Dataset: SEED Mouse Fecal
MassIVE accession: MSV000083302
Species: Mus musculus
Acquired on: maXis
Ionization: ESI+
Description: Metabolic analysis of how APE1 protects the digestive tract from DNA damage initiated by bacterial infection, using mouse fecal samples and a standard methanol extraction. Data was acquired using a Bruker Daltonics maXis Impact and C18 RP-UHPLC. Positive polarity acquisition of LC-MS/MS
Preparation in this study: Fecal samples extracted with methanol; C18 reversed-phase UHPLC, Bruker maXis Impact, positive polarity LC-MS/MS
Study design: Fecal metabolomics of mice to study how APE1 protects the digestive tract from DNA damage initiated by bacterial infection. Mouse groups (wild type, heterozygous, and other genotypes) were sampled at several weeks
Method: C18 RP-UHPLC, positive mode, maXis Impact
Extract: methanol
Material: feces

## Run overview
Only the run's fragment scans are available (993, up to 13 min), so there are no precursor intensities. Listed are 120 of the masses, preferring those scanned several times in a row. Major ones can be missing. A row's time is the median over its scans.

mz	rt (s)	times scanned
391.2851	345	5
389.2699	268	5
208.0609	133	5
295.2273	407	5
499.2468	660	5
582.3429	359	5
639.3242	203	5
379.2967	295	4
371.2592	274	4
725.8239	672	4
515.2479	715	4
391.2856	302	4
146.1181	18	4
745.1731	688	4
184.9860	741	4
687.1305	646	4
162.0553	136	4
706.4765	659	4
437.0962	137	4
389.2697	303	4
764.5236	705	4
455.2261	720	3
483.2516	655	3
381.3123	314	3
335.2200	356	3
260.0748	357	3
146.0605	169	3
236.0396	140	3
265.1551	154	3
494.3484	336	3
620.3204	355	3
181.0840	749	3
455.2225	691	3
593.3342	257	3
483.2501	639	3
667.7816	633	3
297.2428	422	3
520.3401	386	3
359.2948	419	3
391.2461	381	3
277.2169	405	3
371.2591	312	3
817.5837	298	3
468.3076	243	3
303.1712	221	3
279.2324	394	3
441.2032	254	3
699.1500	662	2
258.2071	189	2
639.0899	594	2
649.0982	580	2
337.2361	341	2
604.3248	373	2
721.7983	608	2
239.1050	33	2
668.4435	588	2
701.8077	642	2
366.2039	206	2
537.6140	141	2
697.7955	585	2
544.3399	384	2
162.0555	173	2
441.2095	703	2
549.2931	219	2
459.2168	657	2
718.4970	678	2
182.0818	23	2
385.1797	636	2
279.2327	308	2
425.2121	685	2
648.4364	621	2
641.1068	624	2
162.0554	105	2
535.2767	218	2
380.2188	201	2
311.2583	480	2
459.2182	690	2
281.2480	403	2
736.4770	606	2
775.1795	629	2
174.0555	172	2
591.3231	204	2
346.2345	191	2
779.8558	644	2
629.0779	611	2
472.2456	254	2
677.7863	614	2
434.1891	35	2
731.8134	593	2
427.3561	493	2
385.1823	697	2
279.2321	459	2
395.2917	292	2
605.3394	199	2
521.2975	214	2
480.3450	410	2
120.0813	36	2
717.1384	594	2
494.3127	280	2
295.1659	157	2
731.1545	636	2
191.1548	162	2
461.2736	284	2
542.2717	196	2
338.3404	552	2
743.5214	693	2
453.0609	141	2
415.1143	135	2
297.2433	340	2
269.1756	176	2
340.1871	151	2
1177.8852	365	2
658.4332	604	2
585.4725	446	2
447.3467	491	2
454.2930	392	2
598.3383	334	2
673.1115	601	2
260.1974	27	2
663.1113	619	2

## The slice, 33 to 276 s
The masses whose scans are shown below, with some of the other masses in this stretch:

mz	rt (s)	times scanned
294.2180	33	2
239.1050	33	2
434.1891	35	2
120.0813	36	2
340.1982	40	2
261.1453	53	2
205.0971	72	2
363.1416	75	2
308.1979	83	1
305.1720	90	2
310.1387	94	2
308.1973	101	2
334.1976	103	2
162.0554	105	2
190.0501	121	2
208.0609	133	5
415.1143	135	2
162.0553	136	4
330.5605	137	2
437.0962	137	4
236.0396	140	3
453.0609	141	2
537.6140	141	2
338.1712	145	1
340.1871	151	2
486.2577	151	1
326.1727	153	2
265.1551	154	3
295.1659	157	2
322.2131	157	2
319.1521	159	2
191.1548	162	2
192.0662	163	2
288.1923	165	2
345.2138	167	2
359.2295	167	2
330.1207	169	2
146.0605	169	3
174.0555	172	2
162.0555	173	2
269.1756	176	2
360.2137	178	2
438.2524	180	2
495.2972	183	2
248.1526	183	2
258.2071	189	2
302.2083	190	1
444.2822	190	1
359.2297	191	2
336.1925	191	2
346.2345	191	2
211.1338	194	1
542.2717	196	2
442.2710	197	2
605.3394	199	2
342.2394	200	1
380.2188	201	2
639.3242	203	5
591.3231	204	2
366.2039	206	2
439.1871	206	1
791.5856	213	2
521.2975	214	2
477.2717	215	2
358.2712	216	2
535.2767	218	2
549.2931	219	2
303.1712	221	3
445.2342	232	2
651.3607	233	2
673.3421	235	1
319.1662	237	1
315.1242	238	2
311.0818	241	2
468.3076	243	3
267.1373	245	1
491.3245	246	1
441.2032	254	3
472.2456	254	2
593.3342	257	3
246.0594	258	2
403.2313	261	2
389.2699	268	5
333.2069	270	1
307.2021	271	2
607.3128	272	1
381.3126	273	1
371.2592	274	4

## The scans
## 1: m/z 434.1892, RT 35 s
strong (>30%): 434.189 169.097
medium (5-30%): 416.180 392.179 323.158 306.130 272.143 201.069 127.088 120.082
Ion C17H32N5O4S2+, likely [M+H]+ of C17H31N5O4S2; structure open. A better scan would help confirm this.
Annotated peaks:
  120.082 C8H10N+
  127.088 C6H11N2O+
  169.097 C8H13N2O2+
  201.069 C8H13N2O2S+
  272.143 C12H22N3O2S+
  323.158 C12H27N4O2S2+
  392.179 C15H30N5O3S2+ (loss of C2H2O)
  416.180 C17H30N5O3S2+ (loss of H2O)
  434.189 precursor

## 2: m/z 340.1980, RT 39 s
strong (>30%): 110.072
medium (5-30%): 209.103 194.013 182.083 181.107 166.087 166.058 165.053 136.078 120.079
Best ion formula, uncertain: C15H26N5O4+.
Chance of each structure for C15H25N5O4 [M+H]+:
  10% CC(C)CC(N)C(=O)NCCC(=O)NC(Cc1cnc[nH]1)C(=O)O
  5% CC(C)CC(NC(=O)C(Cc1cnc[nH]1)NC(=O)C(C)N)C(=O)O
  4% CCC(C)C(N)C(=O)NC(Cc1cnc[nH]1)C(=O)NC(C)C(=O)O
  4% CCC(C)C(NC(=O)C(Cc1cnc[nH]1)NC(=O)C(C)N)C(=O)O
  77% something else
Annotated peaks:
  110.072 C5H8N3+
  166.087 C9H12NO2+
  209.103 C9H13N4O2+

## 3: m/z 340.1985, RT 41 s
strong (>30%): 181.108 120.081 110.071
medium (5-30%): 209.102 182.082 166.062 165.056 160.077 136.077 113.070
Low-mass fragments fit 136.077 C8H10NO+, 120.081 C8H10N+, 110.071 C5H8N3+. Commonly read as 136.077 (tyrosine immonium), 120.081 (phenylalanine immonium), 110.071 (histidine immonium), though other structures fit.

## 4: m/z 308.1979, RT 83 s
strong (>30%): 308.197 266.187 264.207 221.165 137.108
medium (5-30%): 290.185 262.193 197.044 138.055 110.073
Best ion formula, uncertain: C16H26N3O3+. A better scan would help confirm this.
Annotated peaks:
  110.073 C5H8N3+
  137.108 C8H13N2+
  138.055 C7H8NO2+
  221.165 C13H21N2O+ (loss of C3H5NO2)
  262.193 C15H24N3O+ (loss of CH2O2)
  264.207 C15H26N3O+ (loss of CO2)
  266.187 C14H24N3O2+ (loss of C2H2O)
  308.197 precursor

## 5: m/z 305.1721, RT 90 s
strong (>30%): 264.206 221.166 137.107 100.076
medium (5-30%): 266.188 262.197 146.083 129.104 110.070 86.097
Ion C13H25N2O6+, likely [M+H]+ of C13H24N2O6; structure open.
Annotated peaks:
  86.097 C5H12N+
  100.076 C5H10NO+
  137.107 C8H13N2+
  146.083 C6H12NO3+

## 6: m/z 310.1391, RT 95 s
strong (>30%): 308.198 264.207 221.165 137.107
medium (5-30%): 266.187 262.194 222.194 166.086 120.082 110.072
Low-mass fragments fit 137.107 C8H13N2+, 120.082 C8H10N+. Commonly read as 120.082 (phenylalanine immonium), though other structures fit.

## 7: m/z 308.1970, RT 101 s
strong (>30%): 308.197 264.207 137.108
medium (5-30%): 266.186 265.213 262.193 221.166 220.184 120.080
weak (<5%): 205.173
Ion C16H26N3O3+, likely [M+H]+ of C16H25N3O3; structure open. Class: Carboxylic acids and derivatives. A better scan would help confirm this.
Annotated peaks:
  120.080 C8H10N+
  137.108 C8H13N2+
  220.184 C15H24O+•
  221.166 C13H21N2O+ (loss of C3H5NO2)
  262.193 C15H24N3O+ (loss of CH2O2)
  264.207 C15H26N3O+ (loss of CO2)
  266.186 C14H24N3O2+ (loss of C2H2O)
  308.197 precursor

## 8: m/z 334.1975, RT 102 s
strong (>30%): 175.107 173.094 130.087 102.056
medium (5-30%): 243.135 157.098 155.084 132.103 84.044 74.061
Losses from the precursor: C3H9NO2 to 243.135. Low-mass fragments fit 132.103 C6H14NO2+, 102.056 C4H8NO2+, 84.044 C4H6NO+, 74.061 C3H8NO+. Commonly read as 84.044 (glutamate or glutamine fragment), though other structures fit. Formula candidates: C14H28N3O6+ 0.22.

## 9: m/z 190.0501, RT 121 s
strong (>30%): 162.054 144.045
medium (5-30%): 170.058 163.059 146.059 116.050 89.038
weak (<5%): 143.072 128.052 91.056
The ion is C10H8NO3+. A better scan would help confirm this.

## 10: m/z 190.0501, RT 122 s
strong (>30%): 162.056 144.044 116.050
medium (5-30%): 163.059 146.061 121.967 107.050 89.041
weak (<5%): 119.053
[M+H]+ of C10H7NO3; best candidate, uncertain: Kynurenic acid, O=C(O)c1cc(=O)c2ccccc2[nH]1. Class: Quinolines and derivatives.
Chance of each structure for C10H7NO3 [M+H]+:
  69% Kynurenic acid, O=C(O)c1cc(=O)c2ccccc2[nH]1
  5% 8-hydroxy-2-quinolinecarboxylic acid, O=C(O)c1ccc2cccc(O)c2n1
  26% something else
Annotated peaks:
  107.050 C7H7O+ (loss of C3HNO2)
  116.050 C8H6N+ (loss of C2H2O3)
  144.044 C9H6NO+ (loss of CH2O2)
  146.061 C9H8NO+ (loss of CO2)
  162.056 C9H8NO2+ (loss of CO)

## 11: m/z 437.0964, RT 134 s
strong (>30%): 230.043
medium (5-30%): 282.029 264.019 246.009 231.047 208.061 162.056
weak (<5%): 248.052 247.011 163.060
Best ion formula, uncertain: C20H18N2NaO8+.
Annotated peaks:
  162.056 C9H8NO2+
  208.061 C10H10NO4+
  230.043 C10H9NNaO4+

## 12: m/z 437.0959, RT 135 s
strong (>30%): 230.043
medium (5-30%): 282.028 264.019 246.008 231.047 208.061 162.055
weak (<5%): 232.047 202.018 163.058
Best ion formula, uncertain: C20H18N2NaO8+.
Annotated peaks:
  162.055 C9H8NO2+
  208.061 C10H10NO4+
  230.043 C10H9NNaO4+

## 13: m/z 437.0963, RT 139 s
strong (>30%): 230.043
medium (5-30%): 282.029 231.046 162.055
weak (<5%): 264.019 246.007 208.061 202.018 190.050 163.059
Best ion formula, uncertain: C20H18N2NaO8+.
Annotated peaks:
  162.055 C9H8NO2+
  230.043 C10H9NNaO4+

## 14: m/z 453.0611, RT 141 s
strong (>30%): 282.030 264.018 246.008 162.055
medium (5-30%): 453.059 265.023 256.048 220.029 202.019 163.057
Formula candidates: C18H17N2O10S+ 0.37.

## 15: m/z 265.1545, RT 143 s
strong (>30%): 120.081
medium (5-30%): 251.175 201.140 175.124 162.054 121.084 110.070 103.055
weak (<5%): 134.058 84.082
Ion C14H21N2O3+, likely [M+H]+ of C14H20N2O3; structure open. Class: Carboxylic acids and derivatives.
Chance of each structure for C14H20N2O3 [M+H]+:
  10% Phenylalanylvaline, CC(C)C(NC(=O)C(N)Cc1ccccc1)C(=O)O
  90% something else
Annotated peaks:
  84.082 C5H10N+
  103.055 C8H7+
  120.081 C8H10N+
  175.124 C11H15N2+ (loss of C3H6O3)
  201.140 C13H17N2+ (loss of CH2O2 + H2O)

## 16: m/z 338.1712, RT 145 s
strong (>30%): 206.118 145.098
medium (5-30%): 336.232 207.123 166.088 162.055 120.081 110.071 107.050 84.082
Ion C16H24N3O5+, likely [M+H]+ of C16H23N3O5; structure open.
Annotated peaks:
  84.082 C5H10N+
  107.050 C7H7O+
  110.071 C5H8N3+
  120.081 C8H10N+
  145.098 C6H13N2O2+
  162.055 C9H8NO2+
  166.088 C9H12NO2+
  206.118 C12H16NO2+

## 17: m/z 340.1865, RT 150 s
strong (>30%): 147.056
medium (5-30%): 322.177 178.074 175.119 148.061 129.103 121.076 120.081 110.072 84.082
Ion C16H26N3O5+, likely [M+H]+ of C16H25N3O5; structure open. A better scan would help confirm this.
Annotated peaks:
  110.072 C5H8N3+
  120.081 C8H10N+
  121.076 C7H9N2+
  129.103 C6H13N2O+
  147.056 C8H7N2O+
  178.074 C9H10N2O2+•
  322.177 C16H24N3O4+ (loss of H2O)

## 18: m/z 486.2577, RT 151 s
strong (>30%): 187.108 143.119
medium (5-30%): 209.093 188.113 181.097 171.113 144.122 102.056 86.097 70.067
The ion is C21H36N5O8+.
Annotated peaks:
  86.097 C5H12N+
  102.056 C4H8NO2+
  143.119 C7H15N2O+
  171.113 C8H15N2O2+
  181.097 C9H13N2O2+
  187.108 C8H15N2O3+
  209.093 C10H13N2O3+

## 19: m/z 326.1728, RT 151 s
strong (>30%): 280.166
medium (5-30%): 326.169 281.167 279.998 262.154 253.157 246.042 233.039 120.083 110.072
Best ion formula, uncertain: C15H24N3O5+. A better scan would help confirm this.
Chance of each structure for C15H23N3O5 [M+H]+:
  13% O=C(O)CCCCCCCC(=O)NC(Cc1cnc[nH]1)C(=O)O (in silico)
  87% something else
Annotated peaks:
  110.072 C5H8N3+
  253.157 C13H21N2O3+ (loss of C2H3NO2)
  280.166 C14H22N3O3+ (loss of CH2O2)
  326.169 precursor

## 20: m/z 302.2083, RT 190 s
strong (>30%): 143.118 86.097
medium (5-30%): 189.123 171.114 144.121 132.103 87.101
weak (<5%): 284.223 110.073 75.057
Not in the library, but it fragments like ValylIsoleucine (CCC(C)C(NC(=O)C(N)C(C)C)C(=O)O) offset by +71.0371 = +C3H5NO. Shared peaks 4, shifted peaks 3. Likely C14H27N3O4, observed as [M+H]+. Treat the relationship as a lead only.
Annotated peaks:
  86.097 C5H12N+
  132.103 C6H14NO2+
  143.118 C7H15N2O+

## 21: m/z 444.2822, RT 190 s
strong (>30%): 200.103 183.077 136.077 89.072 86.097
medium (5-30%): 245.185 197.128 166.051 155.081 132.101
Ion C20H38N5O6+, likely [M+H]+ of C20H37N5O6; structure open.
Annotated peaks:
  86.097 C5H12N+
  89.072 C3H9N2O+
  136.077 C8H10NO+
  155.081 C5H9N5O+•
  166.051 C8H8NO3+
  183.077 C8H11N2O3+
  197.128 C10H17N2O2+
  200.103 C8H14N3O3+

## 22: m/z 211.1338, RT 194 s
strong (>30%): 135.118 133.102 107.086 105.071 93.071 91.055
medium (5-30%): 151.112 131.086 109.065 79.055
The ion is C12H19O3+.
Chance of each structure for C12H18O3 [M+H]+:
  18% Jasmonic acid, CCC=CCC1C(=O)CCC1CC(=O)O
  82% something else
Annotated peaks:
  79.055 C6H7+
  91.055 C7H7+
  93.071 C7H9+
  105.071 C8H9+
  107.086 C8H11+
  109.065 C7H9O+
  131.086 C10H11+
  133.102 C10H13+ (loss of C2H6O3)
  135.118 C10H15+ (loss of C2H4O3)
  151.112 C10H15O+ (loss of C2H4O2)

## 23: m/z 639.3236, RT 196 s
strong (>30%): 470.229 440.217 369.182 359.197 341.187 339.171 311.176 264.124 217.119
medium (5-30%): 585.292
Ion C30H47N4O11+, likely [M+H]+ of C30H46N4O11; structure open.
Chance of each structure for C30H46N4O11 [M+H]+:
  15% CC(C)CC(NC(=O)C(Cc1ccccc1)NCC(=O)C(O)C(O)C(O)CO)C(=O)NC(C(=O)N1CCCC1C(=O)O)C(C)O (in silico)
  85% something else
Annotated peaks:
  217.119 C9H17N2O4+
  264.124 C14H18NO4+
  311.176 C19H23N2O2+
  339.171 C20H23N2O3+
  341.187 C20H25N2O3+
  359.197 C20H27N2O4+
  369.182 C21H25N2O4+

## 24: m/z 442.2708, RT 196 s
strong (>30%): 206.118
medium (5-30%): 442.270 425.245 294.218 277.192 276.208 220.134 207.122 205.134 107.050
Ion C25H36N3O4+, likely [M+H]+ of C25H35N3O4; structure open.
Chance of each structure for C25H35N3O4 [M+H]+:
  11% NCCCCN(CCCNC(=O)CCc1ccc(O)cc1)C(=O)CCc1ccc(O)cc1 (in silico)
  5% O=C(CCc1ccc(O)cc1)NCCCCNCCCNC(=O)CCc1ccc(O)cc1 (in silico)
  84% something else
Annotated peaks:
  107.050 C7H7O+
  205.134 C12H17N2O+
  206.118 C12H16NO2+
  220.134 C13H18NO2+
  276.208 C16H26N3O+
  277.192 C16H25N2O2+
  294.218 C16H28N3O2+
  425.245 C25H33N2O4+ (loss of NH3)
  442.270 precursor

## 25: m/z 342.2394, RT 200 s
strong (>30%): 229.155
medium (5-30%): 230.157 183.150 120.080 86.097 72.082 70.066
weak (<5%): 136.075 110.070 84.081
Level 3: C17H31N3O4 | [M+H]+ | diprotin A or isomer | C1(C(=O)NC(C(=O)O)C(C)CC)CCCN1C(=O)C(N)C(C)CC.
Annotated peaks:
  70.066 C4H8N+
  72.082 C4H10N+
  84.081 C5H10N+
  86.097 C5H12N+
  183.150 C10H19N2O+
  229.155 C11H21N2O3+

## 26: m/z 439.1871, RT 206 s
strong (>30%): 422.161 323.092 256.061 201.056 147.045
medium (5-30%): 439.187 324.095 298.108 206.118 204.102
Best ion formula, uncertain: C24H27N2O6+.
Annotated peaks:
  147.045 C9H7O2+
  201.056 C12H9O3+
  204.102 C12H14NO2+
  206.118 C12H16NO2+
  256.061 C14H10NO4+
  298.108 C17H16NO4+
  323.092 C19H15O5+
  422.161 C24H24NO6+ (loss of NH3)
  439.187 precursor

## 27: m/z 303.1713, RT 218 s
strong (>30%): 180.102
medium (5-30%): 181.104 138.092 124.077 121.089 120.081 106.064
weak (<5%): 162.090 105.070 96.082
The ion is C17H23N2O3+.
Annotated peaks:
  96.082 C6H10N+
  105.070 C8H9+
  120.081 C8H10N+
  124.077 C7H10NO+
  138.092 C8H12NO+
  180.102 C10H14NO2+

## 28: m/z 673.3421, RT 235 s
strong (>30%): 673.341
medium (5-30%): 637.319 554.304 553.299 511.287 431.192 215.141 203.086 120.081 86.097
Ion C32H50N4NaO10+, likely [M+Na]+ of C32H50N4O10; structure open. Another ion of the same compound would help confirm this.
Annotated peaks:
  86.097 C5H12N+
  120.081 C8H10N+
  203.086 C16H11+
  511.287 C25H44NaO9+
  554.304 C25H45N3NaO9+
  673.341 precursor

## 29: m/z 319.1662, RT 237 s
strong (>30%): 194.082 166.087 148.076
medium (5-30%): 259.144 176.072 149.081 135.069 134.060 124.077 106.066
Ion C17H23N2O4+, likely [M+H]+ of C17H22N2O4; structure open.
Annotated peaks:
  106.066 C7H8N+
  124.077 C7H10NO+
  134.060 C8H8NO+
  148.076 C9H10NO+
  166.087 C9H12NO2+
  176.072 C10H10NO2+
  194.082 C10H12NO3+
  259.144 C15H19N2O2+ (loss of C2H4O2)

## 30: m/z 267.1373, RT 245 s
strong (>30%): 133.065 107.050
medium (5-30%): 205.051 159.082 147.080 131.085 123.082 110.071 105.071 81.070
The ion is C18H19O2+.
Annotated peaks:
  81.070 C6H9+
  105.071 C8H9+
  107.050 C7H7O+
  123.082 C8H11O+
  133.065 C9H9O+
  147.080 C10H11O+
  159.082 C11H11O+

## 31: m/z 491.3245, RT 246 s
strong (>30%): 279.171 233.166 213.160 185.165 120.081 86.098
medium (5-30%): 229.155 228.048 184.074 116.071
Ion C26H43N4O5+, likely [M+H]+ of C26H42N4O5; structure open.
Annotated peaks:
  86.098 C5H12N+
  116.071 C5H10NO2+
  120.081 C8H10N+
  185.165 C10H21N2O+
  213.160 C11H21N2O2+
  229.155 C11H21N2O3+
  233.166 C14H21N2O+
  279.171 C15H23N2O3+

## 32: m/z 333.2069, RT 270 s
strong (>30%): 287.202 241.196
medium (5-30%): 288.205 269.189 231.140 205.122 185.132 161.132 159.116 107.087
Ion C20H29O4+, likely [M+H]+ of C20H28O4; structure open.
Annotated peaks:
  161.132 C12H17+
  205.122 C13H17O2+
  241.196 C18H25+ (loss of C2H4O4)
  287.202 C19H27O2+ (loss of CH2O2)

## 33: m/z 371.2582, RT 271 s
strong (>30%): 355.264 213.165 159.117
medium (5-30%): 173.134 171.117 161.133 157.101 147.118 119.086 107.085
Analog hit: 6a,12a-Dihydroxylithocholic acid | CC(CCC(=O)O)C1CCC2C3CC(O)C4CC(O)CCC4(C)C3CC(O)C12C | [M+H-2H2O]+ | delta -2.0157 | -H2. (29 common, 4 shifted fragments) That gives C24H35O3+. The scaffold is a hypothesis.
Annotated peaks:
  107.085 C8H11+
  119.086 C9H11+
  147.118 C11H15+
  157.101 C12H13+
  159.117 C12H15+
  161.133 C12H17+
  171.117 C13H15+
  173.134 C13H17+
  213.165 C16H21+

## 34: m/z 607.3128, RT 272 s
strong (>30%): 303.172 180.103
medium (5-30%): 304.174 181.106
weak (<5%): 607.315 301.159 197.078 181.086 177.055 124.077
Ion C33H43N4O7+, likely [M+H]+ of C33H42N4O7; structure open. Class: Tetrapyrroles and derivatives.
Annotated peaks:
  124.077 C7H10NO+
  180.103 C10H14NO2+
  301.159 C22H21O+
  303.172 C17H23N2O3+
  607.315 precursor

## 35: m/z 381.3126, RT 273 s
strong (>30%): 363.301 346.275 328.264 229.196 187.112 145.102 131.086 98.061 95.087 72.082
Ion C22H41N2O3+, likely [M+H]+ of C22H40N2O3; structure open. A better scan would help confirm this.
Annotated peaks:
  98.061 C5H8NO+
  131.086 C10H11+
  145.102 C11H13+
  187.112 C13H15O+
  328.264 C22H34NO+ (loss of 2 H2O + NH3)
  346.275 C22H36NO2+ (loss of H2O + NH3)
  363.301 C22H39N2O2+ (loss of H2O)

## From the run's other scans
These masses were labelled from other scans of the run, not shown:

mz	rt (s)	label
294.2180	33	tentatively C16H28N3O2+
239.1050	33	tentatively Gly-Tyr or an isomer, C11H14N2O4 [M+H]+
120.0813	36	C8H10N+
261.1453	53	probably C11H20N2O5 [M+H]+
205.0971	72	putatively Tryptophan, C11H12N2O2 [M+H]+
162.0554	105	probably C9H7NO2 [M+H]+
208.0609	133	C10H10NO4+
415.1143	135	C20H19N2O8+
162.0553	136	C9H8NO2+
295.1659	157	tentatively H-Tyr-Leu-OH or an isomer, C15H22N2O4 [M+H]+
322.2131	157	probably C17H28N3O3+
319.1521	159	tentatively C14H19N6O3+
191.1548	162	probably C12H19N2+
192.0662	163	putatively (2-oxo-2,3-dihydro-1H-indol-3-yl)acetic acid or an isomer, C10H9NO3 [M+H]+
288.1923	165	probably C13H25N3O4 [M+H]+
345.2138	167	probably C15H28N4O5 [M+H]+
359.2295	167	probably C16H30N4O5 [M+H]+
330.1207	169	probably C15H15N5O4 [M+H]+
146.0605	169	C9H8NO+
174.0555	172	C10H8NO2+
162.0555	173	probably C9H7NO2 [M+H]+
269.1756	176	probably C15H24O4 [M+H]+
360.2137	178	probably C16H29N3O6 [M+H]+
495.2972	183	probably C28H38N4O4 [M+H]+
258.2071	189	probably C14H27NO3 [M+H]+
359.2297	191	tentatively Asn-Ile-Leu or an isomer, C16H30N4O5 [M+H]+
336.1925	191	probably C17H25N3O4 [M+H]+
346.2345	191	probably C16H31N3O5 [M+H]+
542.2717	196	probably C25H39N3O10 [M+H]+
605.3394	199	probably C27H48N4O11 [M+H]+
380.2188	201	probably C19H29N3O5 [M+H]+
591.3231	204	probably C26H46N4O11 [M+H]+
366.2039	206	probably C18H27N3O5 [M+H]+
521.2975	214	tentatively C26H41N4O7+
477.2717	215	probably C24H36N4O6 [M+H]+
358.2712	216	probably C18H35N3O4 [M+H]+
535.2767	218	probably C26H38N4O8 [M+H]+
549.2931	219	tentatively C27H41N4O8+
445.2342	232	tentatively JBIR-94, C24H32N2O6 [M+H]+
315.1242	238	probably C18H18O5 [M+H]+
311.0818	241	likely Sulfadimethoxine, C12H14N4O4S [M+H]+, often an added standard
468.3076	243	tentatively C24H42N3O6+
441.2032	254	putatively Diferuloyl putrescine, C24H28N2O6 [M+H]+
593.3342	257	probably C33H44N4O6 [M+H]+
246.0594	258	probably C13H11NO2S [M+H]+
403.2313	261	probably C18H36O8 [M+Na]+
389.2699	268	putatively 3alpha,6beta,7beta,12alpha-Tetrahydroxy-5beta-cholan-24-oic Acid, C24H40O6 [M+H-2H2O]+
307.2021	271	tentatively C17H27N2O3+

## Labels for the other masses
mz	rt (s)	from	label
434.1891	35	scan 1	probably C17H31N5O4S2 [M+H]+
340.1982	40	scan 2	tentatively C15H26N5O4+
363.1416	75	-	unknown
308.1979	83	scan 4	tentatively C16H26N3O3+
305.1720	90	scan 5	probably C13H24N2O6 [M+H]+
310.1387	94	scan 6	unknown
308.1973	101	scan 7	probably C16H25N3O3 [M+H]+
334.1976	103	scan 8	unknown
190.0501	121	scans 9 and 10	tentatively Kynurenic acid, C10H7NO3 [M+H]+
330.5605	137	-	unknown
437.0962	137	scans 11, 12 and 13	tentatively C20H18N2NaO8+
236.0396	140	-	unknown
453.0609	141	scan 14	unknown
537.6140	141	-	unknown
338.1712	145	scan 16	probably C16H23N3O5 [M+H]+
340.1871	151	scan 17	probably C16H25N3O5 [M+H]+
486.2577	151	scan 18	C21H36N5O8+
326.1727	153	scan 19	tentatively C15H24N3O5+
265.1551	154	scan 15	probably C14H20N2O3 [M+H]+
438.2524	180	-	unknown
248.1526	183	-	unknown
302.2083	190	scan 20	probably C14H27N3O4 [M+H]+
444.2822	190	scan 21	probably C20H37N5O6 [M+H]+
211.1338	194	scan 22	C12H19O3+
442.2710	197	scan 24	probably C25H35N3O4 [M+H]+
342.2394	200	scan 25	tentatively diprotin A or an isomer, C17H31N3O4 [M+H]+
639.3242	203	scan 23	probably C30H46N4O11 [M+H]+
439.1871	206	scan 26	tentatively C24H27N2O6+
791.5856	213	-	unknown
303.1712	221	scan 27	C17H23N2O3+
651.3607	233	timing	probably [M+H]+ of the molecule that gives 673.3421 (C32H50N4O10)
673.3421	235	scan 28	probably C32H50N4O10 [M+Na]+
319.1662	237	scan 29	probably C17H22N2O4 [M+H]+
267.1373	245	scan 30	C18H19O2+
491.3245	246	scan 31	probably C26H42N4O5 [M+H]+
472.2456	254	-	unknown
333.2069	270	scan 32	probably C20H28O4 [M+H]+
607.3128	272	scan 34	probably C33H42N4O7 [M+H]+
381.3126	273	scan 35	probably C22H40N2O3 [M+H]+
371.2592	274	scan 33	C24H35O3+

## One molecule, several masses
- At 235 s, 2 masses probably come from one molecule, C32H50N4O10: 673.3421 [M+Na]+ and 651.3607 [M+H]+.